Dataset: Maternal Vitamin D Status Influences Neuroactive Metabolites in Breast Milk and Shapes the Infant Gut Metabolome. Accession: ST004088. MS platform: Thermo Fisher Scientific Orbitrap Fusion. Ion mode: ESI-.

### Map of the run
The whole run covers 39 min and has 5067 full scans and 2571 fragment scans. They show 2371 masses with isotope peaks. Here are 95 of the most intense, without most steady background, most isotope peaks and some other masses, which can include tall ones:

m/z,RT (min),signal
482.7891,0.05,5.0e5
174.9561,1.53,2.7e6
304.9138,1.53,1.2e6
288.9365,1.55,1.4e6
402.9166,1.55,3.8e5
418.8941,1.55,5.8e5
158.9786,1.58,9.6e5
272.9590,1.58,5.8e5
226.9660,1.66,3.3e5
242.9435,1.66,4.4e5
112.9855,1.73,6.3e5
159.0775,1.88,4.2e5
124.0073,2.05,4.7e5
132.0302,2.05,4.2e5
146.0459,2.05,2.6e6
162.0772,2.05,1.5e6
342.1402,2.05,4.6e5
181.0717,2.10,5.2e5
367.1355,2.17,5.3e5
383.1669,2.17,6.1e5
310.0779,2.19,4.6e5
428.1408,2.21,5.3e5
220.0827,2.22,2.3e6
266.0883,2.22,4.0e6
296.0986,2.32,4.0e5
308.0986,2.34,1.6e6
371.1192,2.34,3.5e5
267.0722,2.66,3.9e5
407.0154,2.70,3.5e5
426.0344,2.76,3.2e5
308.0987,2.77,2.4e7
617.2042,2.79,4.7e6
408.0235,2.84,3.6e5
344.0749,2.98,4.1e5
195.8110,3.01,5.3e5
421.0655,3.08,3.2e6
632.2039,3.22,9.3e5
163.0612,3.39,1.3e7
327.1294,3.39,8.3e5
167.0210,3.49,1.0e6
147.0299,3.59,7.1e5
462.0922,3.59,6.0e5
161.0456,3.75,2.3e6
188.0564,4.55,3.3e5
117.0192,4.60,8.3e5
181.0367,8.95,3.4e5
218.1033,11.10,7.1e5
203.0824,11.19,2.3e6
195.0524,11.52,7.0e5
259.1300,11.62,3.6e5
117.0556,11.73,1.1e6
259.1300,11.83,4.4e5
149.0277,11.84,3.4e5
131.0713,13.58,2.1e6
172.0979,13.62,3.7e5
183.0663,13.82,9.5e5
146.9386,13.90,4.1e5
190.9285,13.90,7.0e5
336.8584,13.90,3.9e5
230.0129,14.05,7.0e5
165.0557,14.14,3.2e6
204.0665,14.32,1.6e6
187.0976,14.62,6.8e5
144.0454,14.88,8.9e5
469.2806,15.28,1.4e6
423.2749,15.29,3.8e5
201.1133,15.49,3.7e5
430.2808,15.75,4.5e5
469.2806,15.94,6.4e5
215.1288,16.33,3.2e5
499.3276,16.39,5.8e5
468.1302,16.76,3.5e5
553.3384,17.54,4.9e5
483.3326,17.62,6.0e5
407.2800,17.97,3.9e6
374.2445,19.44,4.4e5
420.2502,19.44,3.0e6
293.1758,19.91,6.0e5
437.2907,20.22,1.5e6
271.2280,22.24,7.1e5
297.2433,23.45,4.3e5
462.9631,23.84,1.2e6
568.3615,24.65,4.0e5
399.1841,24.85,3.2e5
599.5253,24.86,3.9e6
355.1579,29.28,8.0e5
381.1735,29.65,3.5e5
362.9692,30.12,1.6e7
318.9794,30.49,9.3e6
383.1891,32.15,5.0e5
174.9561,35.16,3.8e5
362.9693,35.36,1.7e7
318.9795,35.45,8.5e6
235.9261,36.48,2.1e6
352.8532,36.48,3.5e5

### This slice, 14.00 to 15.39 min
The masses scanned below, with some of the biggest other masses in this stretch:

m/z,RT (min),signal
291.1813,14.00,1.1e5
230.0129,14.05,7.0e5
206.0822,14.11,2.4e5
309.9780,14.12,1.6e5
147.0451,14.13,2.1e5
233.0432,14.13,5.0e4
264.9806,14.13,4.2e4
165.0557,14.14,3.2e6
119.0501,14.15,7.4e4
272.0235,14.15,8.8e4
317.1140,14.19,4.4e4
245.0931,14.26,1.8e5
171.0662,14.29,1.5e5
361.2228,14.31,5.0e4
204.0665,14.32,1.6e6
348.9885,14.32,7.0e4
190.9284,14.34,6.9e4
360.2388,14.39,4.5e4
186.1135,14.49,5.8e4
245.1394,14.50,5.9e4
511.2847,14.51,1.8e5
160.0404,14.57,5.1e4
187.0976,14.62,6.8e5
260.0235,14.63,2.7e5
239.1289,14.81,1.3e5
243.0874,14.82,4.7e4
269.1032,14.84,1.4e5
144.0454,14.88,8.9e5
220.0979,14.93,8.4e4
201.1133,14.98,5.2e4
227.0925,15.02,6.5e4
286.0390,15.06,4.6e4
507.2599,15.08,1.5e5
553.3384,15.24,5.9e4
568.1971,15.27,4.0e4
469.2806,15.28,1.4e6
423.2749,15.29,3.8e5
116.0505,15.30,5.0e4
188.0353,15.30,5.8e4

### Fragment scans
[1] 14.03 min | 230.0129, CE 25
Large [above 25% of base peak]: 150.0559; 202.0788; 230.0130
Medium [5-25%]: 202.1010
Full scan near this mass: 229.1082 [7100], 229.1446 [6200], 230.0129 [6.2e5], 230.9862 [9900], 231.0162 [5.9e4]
Likely Paracetamol sulfate, CC(=O)Nc1ccc(OS(=O)(=O)O)cc1 (C8H9NO5S, [M-H]-).
Peak formulas, by exact mass: 150.0559 C8H8NO2- (*Oc1ccc(NC(C)=O)cc1) | 230.0130 C8H8NO5S- precursor
Chance of each structure for C8H9NO5S [M-H]-: Paracetamol sulfate, CC(=O)Nc1ccc(OS(=O)(=O)O)cc1: 72% | other: 28%

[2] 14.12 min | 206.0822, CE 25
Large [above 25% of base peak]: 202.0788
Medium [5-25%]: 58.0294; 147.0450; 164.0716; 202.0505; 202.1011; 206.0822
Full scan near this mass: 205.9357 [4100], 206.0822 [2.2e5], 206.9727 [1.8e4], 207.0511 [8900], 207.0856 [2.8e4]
The ion is C11H12NO3-. Much of the strong signal is not assigned to this ion.

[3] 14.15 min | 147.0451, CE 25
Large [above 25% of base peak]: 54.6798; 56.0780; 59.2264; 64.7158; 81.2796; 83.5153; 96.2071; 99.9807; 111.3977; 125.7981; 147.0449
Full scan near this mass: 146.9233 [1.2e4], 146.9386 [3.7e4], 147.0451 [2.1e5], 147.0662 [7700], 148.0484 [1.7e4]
Appears at about the same time as scan 2, which has this ion among its fragments, so it may be a piece formed before the scan. Going by this scan only: The ion is C9H7O2-. Another ion of the same compound would help confirm this. Much of the strong signal is not assigned to this ion.

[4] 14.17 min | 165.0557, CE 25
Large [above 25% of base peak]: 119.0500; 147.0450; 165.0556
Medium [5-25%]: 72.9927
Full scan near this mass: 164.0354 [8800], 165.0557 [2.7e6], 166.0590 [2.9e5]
The ion is C9H9O3-.
Peak formulas, by exact mass: 72.9927 C2HO3- (loss of C7H8) | 119.0500 C8H7O- (loss of CH2O2) | 147.0450 C9H7O2- (loss of H2O) | 165.0556 C9H9O3- precursor

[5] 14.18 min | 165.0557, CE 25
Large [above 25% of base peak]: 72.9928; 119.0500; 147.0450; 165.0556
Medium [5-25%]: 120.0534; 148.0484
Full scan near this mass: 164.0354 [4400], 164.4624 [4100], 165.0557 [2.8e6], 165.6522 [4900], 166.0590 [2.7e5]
Level 2: 3-phenyllactic acid | C9H10O3 | [M-H]- | OC(=O)C(O)Cc1ccccc1.
Peak formulas, by exact mass: 72.9928 C2HO3- (loss of C7H8) | 119.0500 C8H7O- (loss of CH2O2) | 147.0450 C9H7O2- (loss of H2O) | 165.0556 C9H9O3- precursor

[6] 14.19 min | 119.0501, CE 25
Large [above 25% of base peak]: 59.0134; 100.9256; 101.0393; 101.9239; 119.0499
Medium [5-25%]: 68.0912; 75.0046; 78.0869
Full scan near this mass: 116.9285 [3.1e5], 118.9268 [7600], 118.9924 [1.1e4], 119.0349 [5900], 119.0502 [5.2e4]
Appears at about the same time as scan 5, whose fragments include this mass, so it may be a piece formed before the scan. Without that clue: Likely formula C8H8O ([M-H]-, ion C8H7O-).

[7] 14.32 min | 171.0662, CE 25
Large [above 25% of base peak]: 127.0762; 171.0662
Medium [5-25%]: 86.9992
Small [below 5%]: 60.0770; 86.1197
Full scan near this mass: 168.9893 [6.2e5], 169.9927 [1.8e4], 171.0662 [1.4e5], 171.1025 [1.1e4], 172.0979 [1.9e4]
Likely formula C8H12O4 ([M-H]-, ion C8H11O4-).
Peak formulas, by exact mass: 127.0762 C7H11O2- (loss of CO2) | 171.0662 C8H11O4- precursor
Chance of each structure for C8H12O4 [M-H]-: 1,4-Cyclohexanedicarboxylic acid, O=C(O)C1CCC(C(=O)O)CC1: 34% | other: 66%

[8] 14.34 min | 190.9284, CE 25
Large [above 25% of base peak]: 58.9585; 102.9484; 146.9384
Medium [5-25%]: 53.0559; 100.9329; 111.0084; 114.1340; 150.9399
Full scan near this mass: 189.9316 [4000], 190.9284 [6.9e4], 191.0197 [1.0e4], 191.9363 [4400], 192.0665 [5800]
Likely inorganic or metal-containing ion.

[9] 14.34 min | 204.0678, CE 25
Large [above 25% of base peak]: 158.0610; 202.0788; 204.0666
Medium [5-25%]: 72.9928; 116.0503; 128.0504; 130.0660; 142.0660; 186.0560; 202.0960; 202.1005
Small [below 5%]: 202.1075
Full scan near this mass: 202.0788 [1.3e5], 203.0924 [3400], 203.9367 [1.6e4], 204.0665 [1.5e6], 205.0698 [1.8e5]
The ion is C11H10NO3-. Class: Indoles and derivatives.
Peak formulas, by exact mass: 72.9928 C2HO3- | 116.0503 C8H6N- (loss of C3H4O3) | 128.0504 C9H6N- (loss of C2H4O3) | 130.0660 C9H8N- (loss of C2H2O3) | 142.0660 C10H8N- (loss of CH2O3) | 158.0610 C10H8NO- (loss of CH2O2) | 186.0560 C11H8NO2- (loss of H2O) | 204.0666 C11H10NO3- precursor

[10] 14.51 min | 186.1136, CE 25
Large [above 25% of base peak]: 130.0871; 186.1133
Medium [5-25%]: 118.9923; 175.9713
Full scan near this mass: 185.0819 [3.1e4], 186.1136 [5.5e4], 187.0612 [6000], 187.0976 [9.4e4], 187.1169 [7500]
Likely formula C9H17NO3 ([M-H]-, ion C9H16NO3-).
Peak formulas, by exact mass: 130.0871 C6H12NO2- (loss of C3H4O) | 186.1133 C9H16NO3- precursor

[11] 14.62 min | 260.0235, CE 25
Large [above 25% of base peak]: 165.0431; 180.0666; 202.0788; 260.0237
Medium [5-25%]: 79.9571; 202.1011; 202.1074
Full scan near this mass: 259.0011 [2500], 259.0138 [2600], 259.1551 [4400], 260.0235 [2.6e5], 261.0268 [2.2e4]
Tentative composition C9H10NO6S-. This spectrum alone may not be enough to confirm it.

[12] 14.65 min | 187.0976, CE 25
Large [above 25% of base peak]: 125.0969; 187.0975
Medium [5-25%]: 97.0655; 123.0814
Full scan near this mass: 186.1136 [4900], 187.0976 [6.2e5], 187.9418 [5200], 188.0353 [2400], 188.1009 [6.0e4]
C9H16O4, seen as [M-H]-; assigned to Azelaic acid, O=C(O)CCCCCCCC(=O)O. Class: Fatty Acyls.
Peak formulas, by exact mass: 97.0655 C6H9O- (loss of C3H6O3) | 123.0814 C8H11O- (loss of CH2O2 + H2O) | 125.0969 C8H13O- (loss of CH2O3) | 187.0975 C9H15O4- precursor
Chance of each structure for C9H16O4 [M-H]-: Azelaic acid, O=C(O)CCCCCCCC(=O)O: 91% | other: 9%

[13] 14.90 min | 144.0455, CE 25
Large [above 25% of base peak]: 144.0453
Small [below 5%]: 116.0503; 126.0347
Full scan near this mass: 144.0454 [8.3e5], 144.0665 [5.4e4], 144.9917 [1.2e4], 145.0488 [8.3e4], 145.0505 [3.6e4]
Likely formula C9H7NO ([M-H]-, ion C9H6NO-).
Peak formulas, by exact mass: 116.0503 C8H6N- (loss of CO) | 144.0453 C9H6NO- precursor
Chance of each structure for C9H7NO [M-H]-: Indole-3-carboxaldehyde, O=Cc1c[nH]c2ccccc12: 16% | Benzoylacetonitrile, N#CCC(=O)c1ccccc1: 8% | other: 76%

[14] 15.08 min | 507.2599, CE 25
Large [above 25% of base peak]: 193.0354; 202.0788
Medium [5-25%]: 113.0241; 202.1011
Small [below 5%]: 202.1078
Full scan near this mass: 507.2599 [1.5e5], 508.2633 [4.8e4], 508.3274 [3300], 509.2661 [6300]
No annotation.

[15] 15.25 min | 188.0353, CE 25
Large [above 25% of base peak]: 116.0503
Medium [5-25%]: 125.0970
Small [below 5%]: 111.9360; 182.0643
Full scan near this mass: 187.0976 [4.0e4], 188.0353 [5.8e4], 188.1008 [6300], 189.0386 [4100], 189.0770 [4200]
Likely formula C10H7NO3 ([M-H]-, ion C10H6NO3-).
Peak formulas, by exact mass: 116.0503 C8H6N- (loss of C2O3)
Chance of each structure for C10H7NO3 [M-H]-: 3-Indoleglyoxylic acid, O=C(O)C(=O)c1c[nH]c2ccccc12: 35% | O=C(O)c1cc2ccccc2[nH]c1=O: 4% | other: 61%

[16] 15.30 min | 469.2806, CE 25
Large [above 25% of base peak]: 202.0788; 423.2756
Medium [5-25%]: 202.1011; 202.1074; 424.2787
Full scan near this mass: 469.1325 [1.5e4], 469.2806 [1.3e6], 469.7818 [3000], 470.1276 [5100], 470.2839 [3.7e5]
The ion is C25H41O8-.
Peak formulas, by exact mass: 423.2756 C24H39O6- (loss of CH2O2)

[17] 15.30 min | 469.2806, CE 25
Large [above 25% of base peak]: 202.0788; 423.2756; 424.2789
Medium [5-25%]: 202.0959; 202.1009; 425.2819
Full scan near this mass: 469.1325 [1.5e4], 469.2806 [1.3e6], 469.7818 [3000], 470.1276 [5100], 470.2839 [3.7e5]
The ion is C25H41O8-.
Peak formulas, by exact mass: 423.2756 C24H39O6- (loss of CH2O2)

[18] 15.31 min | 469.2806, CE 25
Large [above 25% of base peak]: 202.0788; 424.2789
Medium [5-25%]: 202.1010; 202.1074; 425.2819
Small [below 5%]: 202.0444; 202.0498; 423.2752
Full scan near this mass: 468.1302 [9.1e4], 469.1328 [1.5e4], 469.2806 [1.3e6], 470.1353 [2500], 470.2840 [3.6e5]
The ion is C25H41O8-.
Peak formulas, by exact mass: 423.2752 C24H39O6- (loss of CH2O2)

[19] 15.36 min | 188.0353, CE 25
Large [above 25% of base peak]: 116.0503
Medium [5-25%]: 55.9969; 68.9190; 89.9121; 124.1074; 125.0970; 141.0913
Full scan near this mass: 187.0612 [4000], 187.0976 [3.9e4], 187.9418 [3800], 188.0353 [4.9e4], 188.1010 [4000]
Likely formula C10H7NO3 ([M-H]-, ion C10H6NO3-).
Peak formulas, by exact mass: 116.0503 C8H6N- (loss of C2O3)
Chance of each structure for C10H7NO3 [M-H]-: 3-Indoleglyoxylic acid, O=C(O)C(=O)c1c[nH]c2ccccc12: 32% | O=C(O)c1cc2ccccc2[nH]c1=O: 4% | other: 64%

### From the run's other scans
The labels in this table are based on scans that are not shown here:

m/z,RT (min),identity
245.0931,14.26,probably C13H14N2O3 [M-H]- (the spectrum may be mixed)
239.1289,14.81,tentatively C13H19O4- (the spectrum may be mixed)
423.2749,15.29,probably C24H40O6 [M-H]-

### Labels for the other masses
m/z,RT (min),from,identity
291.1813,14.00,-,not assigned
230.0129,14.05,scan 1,"likely Paracetamol sulfate, C8H9NO5S [M-H]-"
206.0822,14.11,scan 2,probably C11H12NO3- (the spectrum may be mixed)
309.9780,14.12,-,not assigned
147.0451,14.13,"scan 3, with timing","C9H7O2-, probably an in-source fragment of the molecule that gives 165.0557 (putatively 3-phenyllactic acid)"
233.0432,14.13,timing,probably [M-H+HCOONa]- of the molecule that gives 165.0557 (putatively 3-phenyllactic acid)
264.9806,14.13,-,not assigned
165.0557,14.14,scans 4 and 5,"putatively 3-phenyllactic acid, C9H10O3 [M-H]-"
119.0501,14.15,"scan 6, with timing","C8H7O-, probably an in-source fragment of the molecule that gives 165.0557 (putatively 3-phenyllactic acid)"
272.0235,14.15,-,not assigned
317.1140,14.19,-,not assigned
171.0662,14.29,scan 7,probably C8H12O4 [M-H]-
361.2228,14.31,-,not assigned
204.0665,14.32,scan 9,C11H10NO3-
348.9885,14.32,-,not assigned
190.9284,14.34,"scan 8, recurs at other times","probably an inorganic or metal-containing ion (perhaps background, or a peak's tail)"
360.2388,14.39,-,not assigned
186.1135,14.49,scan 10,probably C9H17NO3 [M-H]-
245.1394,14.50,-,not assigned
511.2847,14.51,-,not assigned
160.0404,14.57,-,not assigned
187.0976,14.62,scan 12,"Azelaic acid, C9H16O4 [M-H]-"
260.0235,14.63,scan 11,tentatively C9H10NO6S-
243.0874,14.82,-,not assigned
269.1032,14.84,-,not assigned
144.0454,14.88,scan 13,probably C9H7NO [M-H]-
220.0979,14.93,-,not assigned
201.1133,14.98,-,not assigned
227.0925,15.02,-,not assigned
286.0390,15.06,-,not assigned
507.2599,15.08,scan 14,not assigned
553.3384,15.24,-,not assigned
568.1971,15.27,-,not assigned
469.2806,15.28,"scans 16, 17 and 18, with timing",probably [M+HCOO]- of the molecule that gives 423.2749 (C24H40O6)
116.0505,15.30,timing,probably an in-source fragment of the molecule that gives 188.0353 (C10H7NO3)
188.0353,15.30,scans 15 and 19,probably C10H7NO3 [M-H]-

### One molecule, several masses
- At 14.14 min, 4 masses probably come from one molecule, putatively 3-phenyllactic acid (C9H10O3): 165.0557 [M-H]-, 233.0432 [M-H+HCOONa]-, 119.0501 fragment and 147.0451 fragment.
- At 15.29 min, 2 masses probably come from one molecule, C24H40O6: 423.2749 [M-H]- and 469.2806 [M+HCOO]-.
- At 15.30 min, 2 masses probably come from one molecule, C10H7NO3: 188.0353 [M-H]- and 116.0505 fragment.